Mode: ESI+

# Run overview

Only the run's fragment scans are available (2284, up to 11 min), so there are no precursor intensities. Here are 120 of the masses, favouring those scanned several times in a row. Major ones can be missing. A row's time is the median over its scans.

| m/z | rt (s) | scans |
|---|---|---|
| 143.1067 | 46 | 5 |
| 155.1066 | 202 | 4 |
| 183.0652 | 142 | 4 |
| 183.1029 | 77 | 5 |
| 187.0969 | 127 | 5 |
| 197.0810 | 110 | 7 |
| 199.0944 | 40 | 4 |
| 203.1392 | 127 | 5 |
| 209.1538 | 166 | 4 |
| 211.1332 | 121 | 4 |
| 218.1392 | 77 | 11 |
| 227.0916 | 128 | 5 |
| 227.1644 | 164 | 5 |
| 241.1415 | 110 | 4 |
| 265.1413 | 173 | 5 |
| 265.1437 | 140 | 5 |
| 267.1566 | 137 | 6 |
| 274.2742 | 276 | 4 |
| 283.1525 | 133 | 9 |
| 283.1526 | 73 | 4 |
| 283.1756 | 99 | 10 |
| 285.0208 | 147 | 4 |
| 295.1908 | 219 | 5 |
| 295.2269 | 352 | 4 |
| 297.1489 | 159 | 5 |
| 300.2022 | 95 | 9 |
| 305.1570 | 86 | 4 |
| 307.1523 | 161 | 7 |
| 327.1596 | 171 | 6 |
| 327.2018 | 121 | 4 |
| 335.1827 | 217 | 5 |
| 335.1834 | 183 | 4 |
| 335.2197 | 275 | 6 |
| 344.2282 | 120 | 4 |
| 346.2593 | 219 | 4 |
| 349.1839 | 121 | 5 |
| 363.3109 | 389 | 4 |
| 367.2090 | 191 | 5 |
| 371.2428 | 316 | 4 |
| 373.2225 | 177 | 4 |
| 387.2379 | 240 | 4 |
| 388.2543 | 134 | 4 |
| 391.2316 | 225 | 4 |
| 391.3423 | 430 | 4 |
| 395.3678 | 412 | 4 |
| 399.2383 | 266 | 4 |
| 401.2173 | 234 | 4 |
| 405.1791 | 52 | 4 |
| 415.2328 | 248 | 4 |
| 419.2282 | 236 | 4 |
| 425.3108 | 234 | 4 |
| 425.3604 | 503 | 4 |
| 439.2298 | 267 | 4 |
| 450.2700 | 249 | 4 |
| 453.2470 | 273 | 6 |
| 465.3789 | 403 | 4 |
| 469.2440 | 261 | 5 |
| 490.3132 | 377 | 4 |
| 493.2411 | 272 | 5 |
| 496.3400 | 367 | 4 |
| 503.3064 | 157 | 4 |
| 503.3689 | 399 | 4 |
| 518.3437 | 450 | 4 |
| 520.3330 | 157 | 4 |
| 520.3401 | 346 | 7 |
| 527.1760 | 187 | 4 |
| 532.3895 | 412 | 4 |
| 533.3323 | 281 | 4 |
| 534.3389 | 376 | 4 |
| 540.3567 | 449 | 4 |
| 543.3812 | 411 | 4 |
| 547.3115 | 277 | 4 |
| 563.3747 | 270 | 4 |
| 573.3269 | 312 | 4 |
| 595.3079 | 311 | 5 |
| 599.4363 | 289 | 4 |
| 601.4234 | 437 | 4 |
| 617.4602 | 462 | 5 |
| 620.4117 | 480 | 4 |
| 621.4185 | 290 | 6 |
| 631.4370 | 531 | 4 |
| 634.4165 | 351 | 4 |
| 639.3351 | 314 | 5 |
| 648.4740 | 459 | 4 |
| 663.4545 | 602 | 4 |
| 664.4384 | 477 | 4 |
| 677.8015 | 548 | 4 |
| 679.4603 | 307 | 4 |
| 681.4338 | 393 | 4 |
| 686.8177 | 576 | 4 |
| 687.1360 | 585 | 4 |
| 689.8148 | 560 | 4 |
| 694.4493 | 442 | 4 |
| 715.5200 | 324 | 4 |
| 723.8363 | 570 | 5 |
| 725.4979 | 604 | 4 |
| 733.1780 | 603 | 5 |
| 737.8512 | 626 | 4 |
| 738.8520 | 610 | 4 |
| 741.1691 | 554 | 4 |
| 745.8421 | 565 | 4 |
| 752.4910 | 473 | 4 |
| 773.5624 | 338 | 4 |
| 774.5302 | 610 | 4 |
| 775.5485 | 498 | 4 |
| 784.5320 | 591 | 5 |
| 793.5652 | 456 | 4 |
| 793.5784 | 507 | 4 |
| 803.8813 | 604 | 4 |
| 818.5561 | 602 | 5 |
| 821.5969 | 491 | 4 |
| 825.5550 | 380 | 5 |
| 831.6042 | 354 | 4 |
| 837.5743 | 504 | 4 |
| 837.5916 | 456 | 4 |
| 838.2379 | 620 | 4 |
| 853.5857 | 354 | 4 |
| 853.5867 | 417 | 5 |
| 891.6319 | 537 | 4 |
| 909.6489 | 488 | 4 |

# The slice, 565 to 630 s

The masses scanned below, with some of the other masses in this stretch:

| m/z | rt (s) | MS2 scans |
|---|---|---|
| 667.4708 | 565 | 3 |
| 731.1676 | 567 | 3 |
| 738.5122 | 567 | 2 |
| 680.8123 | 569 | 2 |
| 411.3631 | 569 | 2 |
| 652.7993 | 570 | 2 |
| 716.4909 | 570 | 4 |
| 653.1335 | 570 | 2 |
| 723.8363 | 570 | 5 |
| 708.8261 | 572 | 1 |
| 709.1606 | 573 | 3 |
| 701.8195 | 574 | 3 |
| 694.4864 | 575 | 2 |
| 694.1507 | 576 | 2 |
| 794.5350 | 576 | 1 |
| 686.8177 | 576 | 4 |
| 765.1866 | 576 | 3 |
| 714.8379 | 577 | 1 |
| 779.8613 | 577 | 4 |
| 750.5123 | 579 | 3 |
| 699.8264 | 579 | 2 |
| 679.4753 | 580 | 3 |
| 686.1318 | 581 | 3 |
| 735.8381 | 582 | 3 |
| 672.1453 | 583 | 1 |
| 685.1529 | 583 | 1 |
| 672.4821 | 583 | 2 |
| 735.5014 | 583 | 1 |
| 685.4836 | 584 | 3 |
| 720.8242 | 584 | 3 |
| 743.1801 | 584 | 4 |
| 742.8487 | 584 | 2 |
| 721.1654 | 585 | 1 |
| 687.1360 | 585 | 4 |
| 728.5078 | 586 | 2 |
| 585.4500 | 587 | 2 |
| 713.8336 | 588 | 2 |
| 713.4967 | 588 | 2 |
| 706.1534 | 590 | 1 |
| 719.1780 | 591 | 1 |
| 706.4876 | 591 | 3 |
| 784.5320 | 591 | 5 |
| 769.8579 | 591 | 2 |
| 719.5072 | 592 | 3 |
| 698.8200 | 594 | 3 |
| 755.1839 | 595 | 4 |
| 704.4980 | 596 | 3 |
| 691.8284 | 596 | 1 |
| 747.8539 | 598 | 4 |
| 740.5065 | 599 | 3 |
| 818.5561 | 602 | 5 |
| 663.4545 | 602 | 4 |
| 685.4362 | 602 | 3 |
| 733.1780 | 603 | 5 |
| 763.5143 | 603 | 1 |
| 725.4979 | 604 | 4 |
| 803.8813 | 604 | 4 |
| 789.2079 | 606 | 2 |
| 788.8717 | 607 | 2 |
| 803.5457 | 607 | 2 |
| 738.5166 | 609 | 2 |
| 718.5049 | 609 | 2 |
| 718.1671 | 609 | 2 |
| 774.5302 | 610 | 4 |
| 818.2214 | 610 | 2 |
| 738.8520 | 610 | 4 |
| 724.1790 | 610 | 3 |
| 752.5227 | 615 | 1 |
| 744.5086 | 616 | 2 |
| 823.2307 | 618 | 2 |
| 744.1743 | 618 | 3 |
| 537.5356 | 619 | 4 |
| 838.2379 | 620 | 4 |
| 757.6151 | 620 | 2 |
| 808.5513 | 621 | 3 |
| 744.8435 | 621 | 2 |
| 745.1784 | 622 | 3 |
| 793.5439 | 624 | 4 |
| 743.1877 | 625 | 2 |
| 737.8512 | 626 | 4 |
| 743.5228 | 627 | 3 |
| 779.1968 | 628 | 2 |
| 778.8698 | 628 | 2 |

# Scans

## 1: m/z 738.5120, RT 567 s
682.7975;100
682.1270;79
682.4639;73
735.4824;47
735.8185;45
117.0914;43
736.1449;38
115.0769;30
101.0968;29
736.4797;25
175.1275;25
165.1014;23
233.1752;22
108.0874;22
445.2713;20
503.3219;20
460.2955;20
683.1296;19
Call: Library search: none. No formula scored well. Low-mass fragments fit 117.0914 C6H13O2+.

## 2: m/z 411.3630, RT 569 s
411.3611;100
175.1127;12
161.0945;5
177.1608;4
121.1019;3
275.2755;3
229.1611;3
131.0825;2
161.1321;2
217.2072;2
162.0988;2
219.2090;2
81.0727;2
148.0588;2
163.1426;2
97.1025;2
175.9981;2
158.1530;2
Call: Tentative composition C29H47O+. A better scan would help confirm this.

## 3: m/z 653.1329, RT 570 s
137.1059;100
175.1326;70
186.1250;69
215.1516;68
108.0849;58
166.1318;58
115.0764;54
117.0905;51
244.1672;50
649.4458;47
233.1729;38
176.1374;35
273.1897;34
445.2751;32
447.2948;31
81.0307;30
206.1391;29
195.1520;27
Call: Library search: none. No formula scored well. Low-mass fragments fit 117.0905 C6H13O2+.

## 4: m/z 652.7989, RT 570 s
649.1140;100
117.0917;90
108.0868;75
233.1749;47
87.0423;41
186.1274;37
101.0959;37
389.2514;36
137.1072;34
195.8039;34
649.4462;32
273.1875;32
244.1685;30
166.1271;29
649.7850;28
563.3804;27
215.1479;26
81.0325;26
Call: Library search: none. No formula scored well. Low-mass fragments fit 137.1072 C8H13N2+, 101.0959 C6H13O+.

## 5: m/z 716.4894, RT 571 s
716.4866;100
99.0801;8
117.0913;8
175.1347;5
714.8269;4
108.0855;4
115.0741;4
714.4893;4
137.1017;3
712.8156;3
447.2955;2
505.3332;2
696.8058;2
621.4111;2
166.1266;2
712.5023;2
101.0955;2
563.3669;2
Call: Tentative composition C38H71NO9P+. A better scan would help confirm this.

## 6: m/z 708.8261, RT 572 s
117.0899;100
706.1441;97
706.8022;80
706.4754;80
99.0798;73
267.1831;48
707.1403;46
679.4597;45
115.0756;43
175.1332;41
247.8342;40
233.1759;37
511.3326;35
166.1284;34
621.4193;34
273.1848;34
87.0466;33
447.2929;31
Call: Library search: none. No formula scored well. Low-mass fragments fit 115.0756 C6H11O2+.

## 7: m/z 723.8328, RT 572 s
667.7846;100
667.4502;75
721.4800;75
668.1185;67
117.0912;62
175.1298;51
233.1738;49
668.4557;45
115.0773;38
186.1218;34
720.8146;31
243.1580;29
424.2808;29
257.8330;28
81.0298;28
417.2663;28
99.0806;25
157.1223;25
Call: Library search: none. No formula scored well. Low-mass fragments fit 157.1223 C9H17O2+, 117.0912 C6H13O2+, 99.0806 C6H11O+.

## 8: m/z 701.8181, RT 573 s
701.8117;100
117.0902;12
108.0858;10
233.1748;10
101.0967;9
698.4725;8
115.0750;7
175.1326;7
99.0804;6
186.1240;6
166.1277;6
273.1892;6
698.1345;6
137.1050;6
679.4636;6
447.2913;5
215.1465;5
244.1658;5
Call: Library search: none. No formula scored well. Low-mass fragments fit 115.0750 C6H11O2+, 99.0804 C6H11O+.

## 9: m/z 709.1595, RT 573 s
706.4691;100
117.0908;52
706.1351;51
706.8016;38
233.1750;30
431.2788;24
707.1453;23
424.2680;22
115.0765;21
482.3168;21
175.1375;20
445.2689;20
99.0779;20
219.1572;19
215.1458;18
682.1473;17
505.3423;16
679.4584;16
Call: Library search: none. No formula scored well. Mass differences fit HCN to 682.1473. Low-mass fragments fit 117.0908 C6H13O2+.

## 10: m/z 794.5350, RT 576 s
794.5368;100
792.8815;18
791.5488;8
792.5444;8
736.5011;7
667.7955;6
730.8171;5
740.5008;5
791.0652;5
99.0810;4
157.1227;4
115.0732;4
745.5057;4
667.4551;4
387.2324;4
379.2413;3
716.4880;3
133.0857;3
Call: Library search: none. No formula scored well. Mass differences fit 3 H2O to 740.5008, C6H6 to 716.4880. Low-mass fragments fit 133.0857 C6H13O3+.

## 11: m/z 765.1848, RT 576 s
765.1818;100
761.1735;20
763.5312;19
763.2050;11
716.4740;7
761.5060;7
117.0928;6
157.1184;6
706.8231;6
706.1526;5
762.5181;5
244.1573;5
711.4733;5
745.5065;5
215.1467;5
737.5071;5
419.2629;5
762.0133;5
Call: Tentative composition C32H38NaO20+. A better scan would help confirm this.

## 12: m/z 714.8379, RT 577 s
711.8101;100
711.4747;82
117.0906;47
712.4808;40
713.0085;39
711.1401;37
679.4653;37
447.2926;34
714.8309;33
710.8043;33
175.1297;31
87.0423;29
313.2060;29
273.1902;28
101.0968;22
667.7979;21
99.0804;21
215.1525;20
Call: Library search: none. No formula scored well. Low-mass fragments fit 117.0906 C6H13O2+, 99.0804 C6H11O+.

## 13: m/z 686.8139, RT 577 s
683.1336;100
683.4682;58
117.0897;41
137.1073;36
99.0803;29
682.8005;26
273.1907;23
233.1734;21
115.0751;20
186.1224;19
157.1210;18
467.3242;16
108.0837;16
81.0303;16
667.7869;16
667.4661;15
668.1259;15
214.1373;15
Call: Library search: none. No formula scored well. Low-mass fragments fit 137.1073 C8H13N2+, 115.0751 C6H11O2+, 99.0803 C6H11O+.

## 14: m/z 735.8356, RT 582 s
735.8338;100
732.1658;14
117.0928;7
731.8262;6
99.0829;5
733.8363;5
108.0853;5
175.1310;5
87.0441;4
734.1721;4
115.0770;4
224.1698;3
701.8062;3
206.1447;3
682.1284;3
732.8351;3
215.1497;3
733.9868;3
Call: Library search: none. No formula scored well. Low-mass fragments fit 87.0441 C4H7O2+.

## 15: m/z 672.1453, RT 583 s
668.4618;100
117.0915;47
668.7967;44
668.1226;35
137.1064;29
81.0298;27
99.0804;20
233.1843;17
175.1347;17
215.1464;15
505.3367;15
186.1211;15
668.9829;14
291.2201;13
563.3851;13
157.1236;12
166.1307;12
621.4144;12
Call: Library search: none. No formula scored well. Low-mass fragments fit 137.1064 C8H13N2+, 99.0804 C6H11O+.

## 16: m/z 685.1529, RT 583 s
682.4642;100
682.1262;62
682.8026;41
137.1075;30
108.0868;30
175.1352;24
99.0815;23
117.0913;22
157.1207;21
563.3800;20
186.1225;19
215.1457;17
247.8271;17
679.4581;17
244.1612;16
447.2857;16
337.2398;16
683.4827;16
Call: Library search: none. No formula scored well. Low-mass fragments fit 137.1075 C8H13N2+, 117.0913 C6H13O2+.

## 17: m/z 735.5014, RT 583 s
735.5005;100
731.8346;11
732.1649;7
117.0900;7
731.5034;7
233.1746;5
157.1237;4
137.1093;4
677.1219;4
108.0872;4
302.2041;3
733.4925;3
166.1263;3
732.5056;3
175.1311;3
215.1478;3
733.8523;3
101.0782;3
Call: Tentative composition C42H71O10+. A better scan would help confirm this.

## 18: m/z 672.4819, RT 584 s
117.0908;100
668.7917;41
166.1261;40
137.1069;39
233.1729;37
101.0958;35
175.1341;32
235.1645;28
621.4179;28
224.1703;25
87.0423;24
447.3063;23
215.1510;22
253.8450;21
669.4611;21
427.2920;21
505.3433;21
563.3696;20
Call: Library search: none. No formula scored well. Low-mass fragments fit 137.1069 C8H13N2+, 117.0908 C6H13O2+, 101.0958 C6H13O+.

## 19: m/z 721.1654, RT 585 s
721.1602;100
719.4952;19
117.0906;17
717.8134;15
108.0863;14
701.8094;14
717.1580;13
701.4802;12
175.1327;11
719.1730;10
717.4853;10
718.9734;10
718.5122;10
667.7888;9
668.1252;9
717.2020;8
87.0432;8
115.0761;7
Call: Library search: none. No formula scored well. Low-mass fragments fit 117.0906 C6H13O2+, 87.0432 C4H7O2+.

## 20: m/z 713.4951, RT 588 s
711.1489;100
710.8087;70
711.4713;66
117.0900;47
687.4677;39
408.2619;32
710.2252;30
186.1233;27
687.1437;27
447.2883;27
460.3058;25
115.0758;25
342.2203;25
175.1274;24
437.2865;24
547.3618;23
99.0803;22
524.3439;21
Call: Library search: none. No formula scored well. Low-mass fragments fit 115.0758 C6H11O2+, 99.0803 C6H11O+.

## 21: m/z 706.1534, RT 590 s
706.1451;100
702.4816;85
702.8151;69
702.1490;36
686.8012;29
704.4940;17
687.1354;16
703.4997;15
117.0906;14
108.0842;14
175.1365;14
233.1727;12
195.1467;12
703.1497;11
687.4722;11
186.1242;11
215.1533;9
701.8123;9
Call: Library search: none. No formula scored well. Low-mass fragments fit 117.0906 C6H13O2+.

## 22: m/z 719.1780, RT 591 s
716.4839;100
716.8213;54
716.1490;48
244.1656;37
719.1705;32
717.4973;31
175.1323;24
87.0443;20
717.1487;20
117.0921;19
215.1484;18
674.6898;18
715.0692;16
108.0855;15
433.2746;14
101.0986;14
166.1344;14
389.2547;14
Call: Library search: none. No formula scored well. Low-mass fragments fit 87.0443 C4H7O2+.

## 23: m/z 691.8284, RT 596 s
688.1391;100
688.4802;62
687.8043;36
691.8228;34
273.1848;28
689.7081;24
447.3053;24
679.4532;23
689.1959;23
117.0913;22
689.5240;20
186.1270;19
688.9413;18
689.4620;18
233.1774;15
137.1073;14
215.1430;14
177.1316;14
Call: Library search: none. No formula scored well. Low-mass fragments fit 137.1073 C8H13N2+, 117.0913 C6H13O2+.

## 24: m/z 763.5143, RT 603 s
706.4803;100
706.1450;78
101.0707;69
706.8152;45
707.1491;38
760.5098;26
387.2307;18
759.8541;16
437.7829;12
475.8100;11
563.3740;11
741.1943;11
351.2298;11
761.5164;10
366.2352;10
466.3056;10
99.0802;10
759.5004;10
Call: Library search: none. No formula scored well. Low-mass fragments fit 101.0707 C4H9N2O+, 99.0802 C6H11O+.

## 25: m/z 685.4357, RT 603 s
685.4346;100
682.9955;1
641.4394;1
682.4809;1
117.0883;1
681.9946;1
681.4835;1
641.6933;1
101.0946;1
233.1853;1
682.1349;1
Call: Ion formula C42H63NaO4P+; adduct and structure open. This ion alone may not settle the call.

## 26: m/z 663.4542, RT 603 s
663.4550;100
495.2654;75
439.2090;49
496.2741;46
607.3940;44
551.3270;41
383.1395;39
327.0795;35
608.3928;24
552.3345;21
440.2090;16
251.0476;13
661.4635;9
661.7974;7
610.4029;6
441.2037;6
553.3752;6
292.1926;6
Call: [M+H]+ of C42H63O4P, probably Tris(2,4-di-tert-butylphenyl)phosphate, CC(C)(C)c1ccc(OP(=O)(Oc2ccc(C(C)(C)C)cc2C(C)(C)C)Oc2ccc(C(C)(C)C)cc2C(C)(C)C)c(C(C)(C)C)c1.
Peaks: 383.1395 C22H24O4P+; 440.2090 C26H33O4P+•; 495.2654 C30H40O4P+ loss of C12H24; 496.2741 C30H41O4P+•; 551.3270 C34H48O4P+ loss of C8H16; 552.3345 C34H49O4P+•; 663.4550 C42H64O4P+ (precursor)
Possible structures for C42H63O4P [M+H]+ (probability): Tris(2,4-di-tert-butylphenyl)phosphate, CC(C)(C)c1ccc(OP(=O)(Oc2ccc(C(C)(C)C)cc2C(C)(C)C)Oc2ccc(C(C)(C)C)cc2C(C)(C)C)c(C(C)(C)C)c1: 76%; none of these: 24%

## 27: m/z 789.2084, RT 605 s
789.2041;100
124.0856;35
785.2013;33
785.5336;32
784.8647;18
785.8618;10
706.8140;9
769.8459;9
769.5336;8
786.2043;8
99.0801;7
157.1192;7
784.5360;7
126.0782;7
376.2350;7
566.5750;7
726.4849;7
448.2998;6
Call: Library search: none. No formula scored well. Low-mass fragments fit 99.0801 C6H11O+.

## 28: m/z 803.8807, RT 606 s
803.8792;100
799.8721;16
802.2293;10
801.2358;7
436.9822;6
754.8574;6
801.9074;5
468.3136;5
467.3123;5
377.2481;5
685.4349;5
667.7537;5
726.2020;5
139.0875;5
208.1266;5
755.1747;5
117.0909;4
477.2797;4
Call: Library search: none. No formula scored well. Low-mass fragments fit 117.0909 C6H13O2+.

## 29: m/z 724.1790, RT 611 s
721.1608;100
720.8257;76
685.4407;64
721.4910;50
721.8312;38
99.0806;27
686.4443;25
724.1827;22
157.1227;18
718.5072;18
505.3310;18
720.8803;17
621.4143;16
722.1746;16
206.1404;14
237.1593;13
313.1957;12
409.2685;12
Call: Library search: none. No formula scored well. Low-mass fragments fit 157.1227 C9H17O2+, 99.0806 C6H11O+.

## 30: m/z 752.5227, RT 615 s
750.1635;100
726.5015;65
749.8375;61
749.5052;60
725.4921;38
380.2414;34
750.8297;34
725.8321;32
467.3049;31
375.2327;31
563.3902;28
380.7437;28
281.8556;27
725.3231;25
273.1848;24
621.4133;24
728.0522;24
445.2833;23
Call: Tentative composition C42H75NO8P+. Much of the strong signal is not assigned to this ion.

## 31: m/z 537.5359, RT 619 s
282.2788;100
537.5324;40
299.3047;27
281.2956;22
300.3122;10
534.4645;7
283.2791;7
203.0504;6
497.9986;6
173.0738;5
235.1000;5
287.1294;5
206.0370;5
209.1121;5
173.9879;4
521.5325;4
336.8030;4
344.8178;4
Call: Ion C34H69N2O2+, likely [M+H]+ of C34H68N2O2; structure open. A better scan would help confirm this.
Peaks: 281.2956 C18H37N2+; 282.2788 C18H36NO+; 299.3047 C18H39N2O+; 537.5324 C34H69N2O2+ (precursor)
Possible structures for C34H68N2O2 [M+H]+ (probability): N-[2-(hexadecanoylamino)ethyl]hexadecanamide, CCCCCCCCCCCCCCCC(=O)NCCNC(=O)CCCCCCCCCCCCCCC: 32%; 2-hexyl-N-[2-(2-hexyldecanoylamino)ethyl]decanamide, CCCCCCCCC(CCCCCC)C(=O)NCCNC(=O)C(CCCCCC)CCCCCCCC: 4%; none of these: 64%

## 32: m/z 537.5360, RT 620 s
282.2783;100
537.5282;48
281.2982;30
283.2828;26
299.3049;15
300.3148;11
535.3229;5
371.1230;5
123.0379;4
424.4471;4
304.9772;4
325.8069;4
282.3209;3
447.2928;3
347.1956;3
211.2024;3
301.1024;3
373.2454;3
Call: Tentatively N-[2-(hexadecanoylamino)ethyl]hexadecanamide, CCCCCCCCCCCCCCCC(=O)NCCNC(=O)CCCCCCCCCCCCCCC or a related isomer (C34H68N2O2, [M+H]+). Class: Fatty Acyls. A better scan would help confirm this.
Peaks: 282.2783 C18H36NO+; 299.3049 C18H39N2O+; 537.5282 C34H69N2O2+ (precursor)

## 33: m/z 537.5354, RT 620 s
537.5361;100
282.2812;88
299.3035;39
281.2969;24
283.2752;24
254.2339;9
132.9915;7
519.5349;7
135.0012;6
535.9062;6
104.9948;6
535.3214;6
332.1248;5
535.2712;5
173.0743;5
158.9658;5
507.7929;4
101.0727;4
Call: Tentative composition C34H69N2O2+.

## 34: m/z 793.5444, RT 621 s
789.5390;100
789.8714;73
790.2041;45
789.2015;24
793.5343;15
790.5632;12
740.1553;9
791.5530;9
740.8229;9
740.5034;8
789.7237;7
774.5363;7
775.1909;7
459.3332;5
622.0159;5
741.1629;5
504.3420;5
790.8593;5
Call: Tentative composition C44H78N2O8P+. This ion alone may not settle the call. Much of the strong signal is not assigned to this ion.

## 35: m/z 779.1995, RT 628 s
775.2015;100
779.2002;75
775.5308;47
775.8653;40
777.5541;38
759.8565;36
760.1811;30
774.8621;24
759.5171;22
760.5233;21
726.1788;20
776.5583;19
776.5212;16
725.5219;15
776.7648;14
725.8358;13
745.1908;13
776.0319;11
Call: Tentative composition C33H40NaO20+.

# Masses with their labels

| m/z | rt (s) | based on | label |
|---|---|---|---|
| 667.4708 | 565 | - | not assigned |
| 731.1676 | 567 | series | likely an ethoxylated polymer, one of a series with steps of C2H4O |
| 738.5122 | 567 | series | likely an ethoxylated polymer, one of a series with steps of C2H4O |
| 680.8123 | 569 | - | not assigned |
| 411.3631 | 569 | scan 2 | tentatively C29H47O+ |
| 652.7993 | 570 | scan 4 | not assigned |
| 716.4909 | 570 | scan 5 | tentatively C38H71NO9P+, in a PEG-type series, so probably a contaminant |
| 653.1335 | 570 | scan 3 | not assigned |
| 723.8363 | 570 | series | likely an ethoxylated polymer, one of a series with steps of C2H4O |
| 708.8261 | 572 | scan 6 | not assigned |
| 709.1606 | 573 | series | likely an ethoxylated polymer, one of a series with steps of C2H4O |
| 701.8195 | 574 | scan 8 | not assigned |
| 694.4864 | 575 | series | likely an ethoxylated polymer, one of a series with steps of C2H4O |
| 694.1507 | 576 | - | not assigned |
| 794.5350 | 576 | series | likely an ethoxylated polymer, one of a series with steps of C2H4O |
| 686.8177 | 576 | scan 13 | not assigned |
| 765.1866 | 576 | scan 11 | tentatively C32H38NaO20+, in a PEG-type series, so probably a contaminant |
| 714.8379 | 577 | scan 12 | not assigned |
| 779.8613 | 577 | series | likely an ethoxylated polymer, one of a series with steps of C2H4O |
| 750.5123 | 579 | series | likely an ethoxylated polymer, one of a series with steps of C2H4O |
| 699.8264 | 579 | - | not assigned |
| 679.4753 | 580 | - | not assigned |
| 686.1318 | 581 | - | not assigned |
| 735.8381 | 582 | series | likely an ethoxylated polymer, one of a series with steps of C2H4O |
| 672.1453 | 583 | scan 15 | not assigned |
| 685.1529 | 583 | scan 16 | not assigned |
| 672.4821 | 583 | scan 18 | not assigned |
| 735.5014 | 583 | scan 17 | tentatively C42H71O10+ |
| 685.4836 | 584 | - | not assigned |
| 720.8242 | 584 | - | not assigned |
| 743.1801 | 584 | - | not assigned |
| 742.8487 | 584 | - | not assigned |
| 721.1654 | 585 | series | likely an ethoxylated polymer, one of a series with steps of C2H4O |
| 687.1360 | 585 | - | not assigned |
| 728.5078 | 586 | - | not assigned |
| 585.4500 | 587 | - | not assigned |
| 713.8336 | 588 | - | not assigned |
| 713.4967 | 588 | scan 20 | not assigned |
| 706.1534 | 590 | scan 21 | not assigned |
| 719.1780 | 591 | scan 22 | not assigned |
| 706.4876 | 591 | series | likely an ethoxylated polymer, one of a series with steps of C2H4O |
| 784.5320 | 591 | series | likely an ethoxylated polymer, one of a series with steps of C2H4O |
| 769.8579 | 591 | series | likely an ethoxylated polymer, one of a series with steps of C2H4O |
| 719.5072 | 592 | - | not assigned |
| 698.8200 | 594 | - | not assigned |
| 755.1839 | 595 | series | likely an ethoxylated polymer, one of a series with steps of C2H4O |
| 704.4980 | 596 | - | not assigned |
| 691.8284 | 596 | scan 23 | not assigned |
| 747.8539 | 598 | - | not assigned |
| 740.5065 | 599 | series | likely an ethoxylated polymer, one of a series with steps of C2H4O |
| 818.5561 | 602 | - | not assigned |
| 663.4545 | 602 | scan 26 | likely Tris(2,4-di-tert-butylphenyl)phosphate, C42H63O4P [M+H]+, usually a lab contaminant |
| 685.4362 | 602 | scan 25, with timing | probably [M+Na]+ of the molecule that gives 663.4545 (likely Tris(2,4-di-tert-butylphenyl)phosphate), usually a lab contaminant |
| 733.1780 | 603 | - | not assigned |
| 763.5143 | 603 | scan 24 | not assigned |
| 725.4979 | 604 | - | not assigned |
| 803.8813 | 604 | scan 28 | not assigned |
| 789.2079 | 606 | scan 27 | not assigned |
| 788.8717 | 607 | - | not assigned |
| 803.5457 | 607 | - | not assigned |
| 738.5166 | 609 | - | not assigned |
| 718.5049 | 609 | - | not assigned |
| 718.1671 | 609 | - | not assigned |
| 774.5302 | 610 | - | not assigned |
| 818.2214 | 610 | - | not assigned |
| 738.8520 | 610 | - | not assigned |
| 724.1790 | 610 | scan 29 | not assigned |
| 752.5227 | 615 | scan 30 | tentatively C42H75NO8P+ (the spectrum may be mixed) |
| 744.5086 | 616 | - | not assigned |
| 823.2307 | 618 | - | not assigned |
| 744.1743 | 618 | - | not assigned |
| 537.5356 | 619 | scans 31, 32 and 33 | tentatively N-[2-(hexadecanoylamino)ethyl]hexadecanamide or an isomer, C34H68N2O2 [M+H]+, usually a lab contaminant |
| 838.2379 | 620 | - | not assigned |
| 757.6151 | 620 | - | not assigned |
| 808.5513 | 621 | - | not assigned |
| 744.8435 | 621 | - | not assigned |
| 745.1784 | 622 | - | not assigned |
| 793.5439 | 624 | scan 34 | tentatively C44H78N2O8P+ (the spectrum may be mixed) |
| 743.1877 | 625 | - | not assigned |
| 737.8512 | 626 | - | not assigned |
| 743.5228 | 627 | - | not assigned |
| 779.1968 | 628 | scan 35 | tentatively C33H40NaO20+ |
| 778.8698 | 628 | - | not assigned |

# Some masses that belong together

- At 602 s, 2 masses probably come from one molecule, likely Tris(2,4-di-tert-butylphenyl)phosphate (C42H63O4P), usually a lab contaminant: 663.4545 [M+H]+ and 685.4362 [M+Na]+.